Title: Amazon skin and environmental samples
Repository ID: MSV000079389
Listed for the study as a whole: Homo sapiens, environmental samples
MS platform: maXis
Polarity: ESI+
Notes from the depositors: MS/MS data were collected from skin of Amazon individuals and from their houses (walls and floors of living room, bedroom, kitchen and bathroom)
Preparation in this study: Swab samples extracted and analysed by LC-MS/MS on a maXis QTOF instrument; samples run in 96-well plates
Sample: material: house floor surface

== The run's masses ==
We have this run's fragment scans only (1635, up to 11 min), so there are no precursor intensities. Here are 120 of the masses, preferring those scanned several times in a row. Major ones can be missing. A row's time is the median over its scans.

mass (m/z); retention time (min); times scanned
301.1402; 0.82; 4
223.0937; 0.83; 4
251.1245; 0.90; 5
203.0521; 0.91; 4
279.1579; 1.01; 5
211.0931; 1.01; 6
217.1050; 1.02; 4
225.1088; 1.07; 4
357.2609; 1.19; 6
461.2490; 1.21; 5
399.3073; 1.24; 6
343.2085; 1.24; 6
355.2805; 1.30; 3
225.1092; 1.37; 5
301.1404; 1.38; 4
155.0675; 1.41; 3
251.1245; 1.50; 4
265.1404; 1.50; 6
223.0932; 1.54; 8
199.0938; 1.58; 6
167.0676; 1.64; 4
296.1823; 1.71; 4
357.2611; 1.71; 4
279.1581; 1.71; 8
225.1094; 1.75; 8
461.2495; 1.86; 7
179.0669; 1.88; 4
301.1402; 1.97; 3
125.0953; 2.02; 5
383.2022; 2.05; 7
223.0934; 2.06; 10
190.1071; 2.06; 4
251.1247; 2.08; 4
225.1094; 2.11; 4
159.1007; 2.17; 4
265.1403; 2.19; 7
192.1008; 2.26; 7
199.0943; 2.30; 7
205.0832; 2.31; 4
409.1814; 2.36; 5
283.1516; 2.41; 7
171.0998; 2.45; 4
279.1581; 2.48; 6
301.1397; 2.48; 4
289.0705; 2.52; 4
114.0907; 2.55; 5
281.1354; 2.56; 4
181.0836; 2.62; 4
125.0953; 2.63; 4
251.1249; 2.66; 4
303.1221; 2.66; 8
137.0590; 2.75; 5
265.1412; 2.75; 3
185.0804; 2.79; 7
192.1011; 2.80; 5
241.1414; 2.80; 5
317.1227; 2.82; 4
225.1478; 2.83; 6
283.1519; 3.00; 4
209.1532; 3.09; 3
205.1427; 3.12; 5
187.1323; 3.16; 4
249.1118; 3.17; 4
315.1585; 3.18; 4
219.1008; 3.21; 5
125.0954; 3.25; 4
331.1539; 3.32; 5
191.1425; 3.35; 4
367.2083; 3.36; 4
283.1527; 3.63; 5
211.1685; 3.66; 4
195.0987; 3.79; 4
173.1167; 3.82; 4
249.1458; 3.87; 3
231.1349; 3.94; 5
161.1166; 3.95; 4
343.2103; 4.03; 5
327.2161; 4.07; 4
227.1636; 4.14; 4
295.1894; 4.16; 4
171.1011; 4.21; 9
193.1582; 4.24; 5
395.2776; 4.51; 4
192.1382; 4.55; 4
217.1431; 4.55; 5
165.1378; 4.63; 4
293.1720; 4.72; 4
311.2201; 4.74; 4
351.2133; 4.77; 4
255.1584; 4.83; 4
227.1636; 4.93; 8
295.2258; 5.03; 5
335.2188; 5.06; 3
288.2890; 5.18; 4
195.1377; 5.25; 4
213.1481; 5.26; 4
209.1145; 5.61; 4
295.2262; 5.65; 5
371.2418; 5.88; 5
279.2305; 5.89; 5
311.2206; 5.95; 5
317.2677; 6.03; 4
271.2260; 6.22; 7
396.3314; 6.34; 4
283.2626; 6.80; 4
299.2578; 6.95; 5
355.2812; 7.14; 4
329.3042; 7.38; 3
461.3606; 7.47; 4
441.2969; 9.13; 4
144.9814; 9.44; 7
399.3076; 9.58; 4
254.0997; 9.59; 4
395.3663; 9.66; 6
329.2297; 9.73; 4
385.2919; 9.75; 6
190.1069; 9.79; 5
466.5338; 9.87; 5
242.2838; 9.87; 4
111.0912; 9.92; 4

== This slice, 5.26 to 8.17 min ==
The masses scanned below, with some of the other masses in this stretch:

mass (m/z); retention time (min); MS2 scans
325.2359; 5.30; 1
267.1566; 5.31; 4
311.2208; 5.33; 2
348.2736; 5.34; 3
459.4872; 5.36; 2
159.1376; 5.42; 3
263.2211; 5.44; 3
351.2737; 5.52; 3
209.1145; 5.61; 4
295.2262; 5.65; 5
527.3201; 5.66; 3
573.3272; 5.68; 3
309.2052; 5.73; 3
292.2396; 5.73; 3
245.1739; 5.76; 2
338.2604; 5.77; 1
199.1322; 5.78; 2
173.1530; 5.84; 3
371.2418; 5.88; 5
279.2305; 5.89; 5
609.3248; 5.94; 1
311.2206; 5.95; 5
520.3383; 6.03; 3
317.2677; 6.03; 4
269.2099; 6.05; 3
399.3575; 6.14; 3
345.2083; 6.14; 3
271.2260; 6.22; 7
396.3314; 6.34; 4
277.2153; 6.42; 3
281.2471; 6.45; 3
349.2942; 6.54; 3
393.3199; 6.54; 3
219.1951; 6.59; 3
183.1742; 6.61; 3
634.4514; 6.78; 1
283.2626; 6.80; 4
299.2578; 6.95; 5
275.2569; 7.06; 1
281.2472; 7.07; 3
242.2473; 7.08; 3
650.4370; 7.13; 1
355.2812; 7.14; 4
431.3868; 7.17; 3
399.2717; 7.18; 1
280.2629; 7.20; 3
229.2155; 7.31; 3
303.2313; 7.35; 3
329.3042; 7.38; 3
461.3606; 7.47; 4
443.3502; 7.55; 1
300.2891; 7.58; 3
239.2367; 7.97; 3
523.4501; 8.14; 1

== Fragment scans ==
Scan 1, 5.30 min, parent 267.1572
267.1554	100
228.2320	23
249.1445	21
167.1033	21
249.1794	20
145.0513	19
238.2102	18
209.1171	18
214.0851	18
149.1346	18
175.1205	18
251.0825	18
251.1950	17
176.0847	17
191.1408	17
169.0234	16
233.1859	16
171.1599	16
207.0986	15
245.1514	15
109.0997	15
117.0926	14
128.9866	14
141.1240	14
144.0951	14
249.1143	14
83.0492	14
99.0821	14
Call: Ion formula probably C13H24NaO4+. This spectrum alone may not be enough to confirm it.

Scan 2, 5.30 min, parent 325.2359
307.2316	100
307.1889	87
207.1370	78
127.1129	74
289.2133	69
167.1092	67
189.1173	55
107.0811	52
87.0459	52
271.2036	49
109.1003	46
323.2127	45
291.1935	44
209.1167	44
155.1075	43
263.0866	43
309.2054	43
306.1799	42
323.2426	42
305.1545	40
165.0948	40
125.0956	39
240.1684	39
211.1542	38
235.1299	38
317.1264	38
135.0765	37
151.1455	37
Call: Ion formula probably C19H33O4+. A better scan would help confirm this. Some main peaks are unassigned, so the spectrum may be mixed.

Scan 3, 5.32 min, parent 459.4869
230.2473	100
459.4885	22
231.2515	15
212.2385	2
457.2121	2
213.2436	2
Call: Ion formula probably C28H63N2O2+. A better scan would help confirm this.
Annotated peaks:
  459.4885: precursor
  230.2473: C14H32NO+

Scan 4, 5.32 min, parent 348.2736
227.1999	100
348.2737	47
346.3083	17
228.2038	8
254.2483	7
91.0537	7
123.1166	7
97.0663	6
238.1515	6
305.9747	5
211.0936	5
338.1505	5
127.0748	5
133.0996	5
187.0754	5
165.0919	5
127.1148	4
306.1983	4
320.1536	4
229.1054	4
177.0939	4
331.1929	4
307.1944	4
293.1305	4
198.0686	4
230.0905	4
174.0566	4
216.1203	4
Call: By mass alone: 123.1166 C9H15+, 91.0537 C7H7+. Formula candidates: C18H38NO5+, score 0.31.

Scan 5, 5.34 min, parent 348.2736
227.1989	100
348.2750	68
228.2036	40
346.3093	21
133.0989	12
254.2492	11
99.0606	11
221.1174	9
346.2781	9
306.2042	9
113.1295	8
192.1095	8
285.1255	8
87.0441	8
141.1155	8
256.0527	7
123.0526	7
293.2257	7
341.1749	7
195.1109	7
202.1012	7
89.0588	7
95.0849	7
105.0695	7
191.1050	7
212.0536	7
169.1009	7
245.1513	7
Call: By mass alone: 105.0695 C8H9+, 95.0849 C7H11+, 89.0588 C4H9O2+, 87.0441 C4H7O2+.

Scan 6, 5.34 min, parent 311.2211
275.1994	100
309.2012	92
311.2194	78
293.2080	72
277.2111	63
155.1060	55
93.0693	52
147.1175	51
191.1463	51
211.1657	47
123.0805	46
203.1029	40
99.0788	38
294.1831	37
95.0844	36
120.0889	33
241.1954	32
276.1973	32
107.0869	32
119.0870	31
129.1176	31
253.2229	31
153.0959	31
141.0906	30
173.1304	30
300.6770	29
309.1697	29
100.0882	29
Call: Ion formula probably C18H31O4+. Some main peaks are unassigned, so the spectrum may be mixed.

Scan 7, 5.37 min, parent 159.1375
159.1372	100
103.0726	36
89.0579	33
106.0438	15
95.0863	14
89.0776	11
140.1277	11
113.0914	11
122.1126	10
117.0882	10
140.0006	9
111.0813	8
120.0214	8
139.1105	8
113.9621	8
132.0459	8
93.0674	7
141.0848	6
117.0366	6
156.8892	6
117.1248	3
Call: The ion is C9H19O2+. A better scan would help confirm this. Some main peaks are unassigned, so the spectrum may be mixed.

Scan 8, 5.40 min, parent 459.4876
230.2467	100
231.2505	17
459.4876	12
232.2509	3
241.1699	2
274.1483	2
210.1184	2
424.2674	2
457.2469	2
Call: Ion formula probably C28H63N2O2+.
Annotated peaks:
  459.4876: precursor
  230.2467: C14H32NO+

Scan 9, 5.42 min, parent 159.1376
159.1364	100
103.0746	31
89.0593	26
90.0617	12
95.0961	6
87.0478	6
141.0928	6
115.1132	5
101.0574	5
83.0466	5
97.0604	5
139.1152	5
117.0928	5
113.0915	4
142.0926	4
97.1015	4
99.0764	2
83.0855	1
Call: Losses from the precursor: C4H8 to 103.0746. By mass alone: 97.1015 C7H13+, 89.0593 C4H9O2+. Commonly read as 89.0593 (polyethylene glycol unit), though other structures fit.

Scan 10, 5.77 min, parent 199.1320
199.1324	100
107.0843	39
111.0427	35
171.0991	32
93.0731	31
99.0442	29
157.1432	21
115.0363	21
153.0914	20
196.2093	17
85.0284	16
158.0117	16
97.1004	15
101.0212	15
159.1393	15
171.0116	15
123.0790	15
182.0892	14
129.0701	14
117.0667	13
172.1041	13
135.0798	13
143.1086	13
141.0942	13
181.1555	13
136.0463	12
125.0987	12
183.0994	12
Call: Ion formula probably C11H19O3+. This spectrum alone may not be enough to confirm it.

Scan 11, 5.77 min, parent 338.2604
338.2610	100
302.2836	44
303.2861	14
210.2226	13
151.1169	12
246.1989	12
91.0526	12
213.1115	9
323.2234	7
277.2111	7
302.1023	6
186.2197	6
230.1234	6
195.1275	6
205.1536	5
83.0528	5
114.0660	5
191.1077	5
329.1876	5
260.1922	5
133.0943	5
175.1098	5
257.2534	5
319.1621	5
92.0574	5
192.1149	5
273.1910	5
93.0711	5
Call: Ion formula probably C21H37ClN+.

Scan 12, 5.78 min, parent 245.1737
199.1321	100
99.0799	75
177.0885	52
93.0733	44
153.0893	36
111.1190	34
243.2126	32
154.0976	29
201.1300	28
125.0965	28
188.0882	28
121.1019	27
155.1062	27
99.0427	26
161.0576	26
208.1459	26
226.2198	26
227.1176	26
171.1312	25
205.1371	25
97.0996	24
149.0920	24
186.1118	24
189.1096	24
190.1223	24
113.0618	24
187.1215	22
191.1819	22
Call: Ion formula probably C13H25O4+. A better scan would help confirm this. Some main peaks are unassigned, so the spectrum may be mixed.

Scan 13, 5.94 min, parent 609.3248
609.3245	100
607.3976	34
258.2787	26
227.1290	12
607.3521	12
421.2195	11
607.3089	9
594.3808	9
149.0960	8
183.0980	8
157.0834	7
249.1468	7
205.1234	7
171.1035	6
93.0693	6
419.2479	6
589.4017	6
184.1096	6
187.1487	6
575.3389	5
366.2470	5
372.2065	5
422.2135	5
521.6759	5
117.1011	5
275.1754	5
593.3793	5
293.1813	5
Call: Ion formula probably C30H50NaO11+. This ion alone may not settle the call.

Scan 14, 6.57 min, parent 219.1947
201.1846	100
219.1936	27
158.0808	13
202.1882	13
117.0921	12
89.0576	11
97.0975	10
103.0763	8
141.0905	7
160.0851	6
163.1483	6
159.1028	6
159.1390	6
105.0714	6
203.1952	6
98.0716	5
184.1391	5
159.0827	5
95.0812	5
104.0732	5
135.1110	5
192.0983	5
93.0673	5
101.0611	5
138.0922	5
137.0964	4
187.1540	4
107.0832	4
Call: Ion formula probably C12H27O3+. A better scan would help confirm this.
Structure candidates for C12H26O3 [M+H]+, most likely first:
  19% 8,8-Dimethoxy-2,6-dimethyl-2-octanol, COC(CC(C)CCCC(C)(C)O)OC
  81% other
Annotated peaks:
  219.1936: precursor
  201.1846: C12H25O2+ loss of H2O
  159.1390: C9H19O2+ loss of C3H8O
  103.0763: C5H11O2+ loss of C7H16O

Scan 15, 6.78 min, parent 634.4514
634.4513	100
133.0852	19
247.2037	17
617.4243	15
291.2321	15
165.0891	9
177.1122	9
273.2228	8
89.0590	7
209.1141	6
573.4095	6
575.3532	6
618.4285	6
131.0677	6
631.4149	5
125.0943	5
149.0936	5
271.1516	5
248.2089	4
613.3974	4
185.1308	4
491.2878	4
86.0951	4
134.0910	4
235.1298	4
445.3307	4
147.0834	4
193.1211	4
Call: The ion is C33H64NO10+.

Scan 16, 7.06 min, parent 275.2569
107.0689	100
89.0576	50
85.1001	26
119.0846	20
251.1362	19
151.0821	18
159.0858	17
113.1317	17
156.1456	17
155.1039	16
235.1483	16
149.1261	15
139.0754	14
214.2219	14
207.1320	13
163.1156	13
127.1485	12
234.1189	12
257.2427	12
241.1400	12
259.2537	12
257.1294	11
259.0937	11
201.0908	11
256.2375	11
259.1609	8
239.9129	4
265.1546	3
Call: Ion formula probably C16H35O3+.

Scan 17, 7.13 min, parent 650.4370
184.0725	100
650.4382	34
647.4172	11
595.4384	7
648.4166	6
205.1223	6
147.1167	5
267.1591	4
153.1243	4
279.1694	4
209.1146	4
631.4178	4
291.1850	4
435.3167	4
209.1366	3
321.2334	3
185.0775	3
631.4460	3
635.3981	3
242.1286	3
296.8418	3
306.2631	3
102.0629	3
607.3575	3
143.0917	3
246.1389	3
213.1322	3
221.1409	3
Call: A weak lead: PC 25:1;O, C33H64NO9P, [M+H]+. A better scan would help confirm this.
Annotated peaks:
  650.4382: precursor
  267.1591: C15H23O4+
  205.1223: C13H17O2+
  184.0725: C5H15NO4P+
  147.1167: C11H15+

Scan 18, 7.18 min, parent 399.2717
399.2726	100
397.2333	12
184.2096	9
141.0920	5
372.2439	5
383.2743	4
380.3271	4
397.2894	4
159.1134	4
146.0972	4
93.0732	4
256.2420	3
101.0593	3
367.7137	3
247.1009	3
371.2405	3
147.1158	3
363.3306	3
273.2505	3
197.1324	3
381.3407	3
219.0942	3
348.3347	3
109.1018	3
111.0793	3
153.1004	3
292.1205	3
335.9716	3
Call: Losses from the precursor: C2H4 to 371.2405. By mass alone: 146.0972 C10H12N+, 141.0920 C8H13O2+, 109.1018 C8H13+.

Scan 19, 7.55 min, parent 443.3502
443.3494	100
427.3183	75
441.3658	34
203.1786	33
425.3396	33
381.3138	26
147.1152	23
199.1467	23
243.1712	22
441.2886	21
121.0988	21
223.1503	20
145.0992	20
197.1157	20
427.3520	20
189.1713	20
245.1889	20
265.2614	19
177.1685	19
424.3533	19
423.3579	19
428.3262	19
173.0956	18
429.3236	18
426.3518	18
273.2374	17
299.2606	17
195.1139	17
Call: Ion formula probably C29H47O3+. This ion alone may not settle the call.

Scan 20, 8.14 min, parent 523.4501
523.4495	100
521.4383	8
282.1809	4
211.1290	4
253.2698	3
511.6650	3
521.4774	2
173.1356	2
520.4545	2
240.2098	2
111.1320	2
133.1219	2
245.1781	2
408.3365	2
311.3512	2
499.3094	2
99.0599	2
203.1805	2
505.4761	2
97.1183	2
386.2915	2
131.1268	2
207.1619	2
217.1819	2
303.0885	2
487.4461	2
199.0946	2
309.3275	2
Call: By mass alone: 133.1219 C7H17O2+.

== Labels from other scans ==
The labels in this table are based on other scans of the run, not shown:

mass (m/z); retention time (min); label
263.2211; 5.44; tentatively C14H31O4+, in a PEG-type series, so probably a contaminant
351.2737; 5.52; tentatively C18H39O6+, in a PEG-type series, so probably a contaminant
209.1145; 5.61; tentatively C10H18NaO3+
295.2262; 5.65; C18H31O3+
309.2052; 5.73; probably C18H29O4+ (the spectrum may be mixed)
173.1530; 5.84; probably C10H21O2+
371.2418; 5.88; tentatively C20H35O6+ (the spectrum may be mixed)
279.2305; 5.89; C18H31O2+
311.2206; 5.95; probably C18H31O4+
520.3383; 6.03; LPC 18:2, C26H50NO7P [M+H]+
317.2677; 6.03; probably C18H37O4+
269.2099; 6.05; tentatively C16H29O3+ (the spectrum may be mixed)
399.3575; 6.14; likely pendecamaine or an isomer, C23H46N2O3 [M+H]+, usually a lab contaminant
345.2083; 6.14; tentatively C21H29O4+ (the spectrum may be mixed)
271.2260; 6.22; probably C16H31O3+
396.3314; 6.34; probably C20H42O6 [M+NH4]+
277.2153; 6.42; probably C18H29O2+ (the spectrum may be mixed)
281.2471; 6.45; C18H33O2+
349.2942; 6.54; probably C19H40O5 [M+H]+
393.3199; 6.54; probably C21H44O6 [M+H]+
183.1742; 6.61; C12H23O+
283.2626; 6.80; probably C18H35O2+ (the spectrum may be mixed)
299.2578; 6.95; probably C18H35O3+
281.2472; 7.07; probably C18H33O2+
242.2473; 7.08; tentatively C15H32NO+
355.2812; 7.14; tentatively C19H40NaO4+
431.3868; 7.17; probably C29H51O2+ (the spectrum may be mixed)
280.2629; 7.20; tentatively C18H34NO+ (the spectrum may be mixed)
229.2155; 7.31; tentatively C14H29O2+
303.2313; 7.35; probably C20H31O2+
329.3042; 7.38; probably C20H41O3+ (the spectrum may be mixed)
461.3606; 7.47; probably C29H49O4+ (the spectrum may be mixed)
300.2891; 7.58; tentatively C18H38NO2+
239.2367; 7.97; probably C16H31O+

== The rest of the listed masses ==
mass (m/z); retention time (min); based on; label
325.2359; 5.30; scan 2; tentatively C19H33O4+ (the spectrum may be mixed)
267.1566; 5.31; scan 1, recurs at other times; tentatively C13H24NaO4+ (perhaps background, or a peak's tail)
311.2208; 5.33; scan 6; tentatively C18H31O4+ (the spectrum may be mixed)
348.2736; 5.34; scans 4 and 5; unknown
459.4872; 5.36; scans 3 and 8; tentatively C28H63N2O2+
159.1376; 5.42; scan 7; probably C9H19O2+ (the spectrum may be mixed)
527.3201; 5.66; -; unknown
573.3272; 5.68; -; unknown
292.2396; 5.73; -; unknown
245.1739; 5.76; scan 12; tentatively C13H25O4+ (the spectrum may be mixed)
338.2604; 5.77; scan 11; tentatively C21H37ClN+
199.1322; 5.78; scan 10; tentatively C11H19O3+
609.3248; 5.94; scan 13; tentatively C30H50NaO11+
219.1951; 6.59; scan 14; tentatively C12H27O3+
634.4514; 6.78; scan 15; probably C33H64NO10+
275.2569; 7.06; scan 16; tentatively C16H35O3+
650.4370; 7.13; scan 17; tentatively PC 25:1;O, C33H64NO9P [M+H]+
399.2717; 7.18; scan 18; unknown
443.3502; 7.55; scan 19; tentatively C29H47O3+
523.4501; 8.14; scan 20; unknown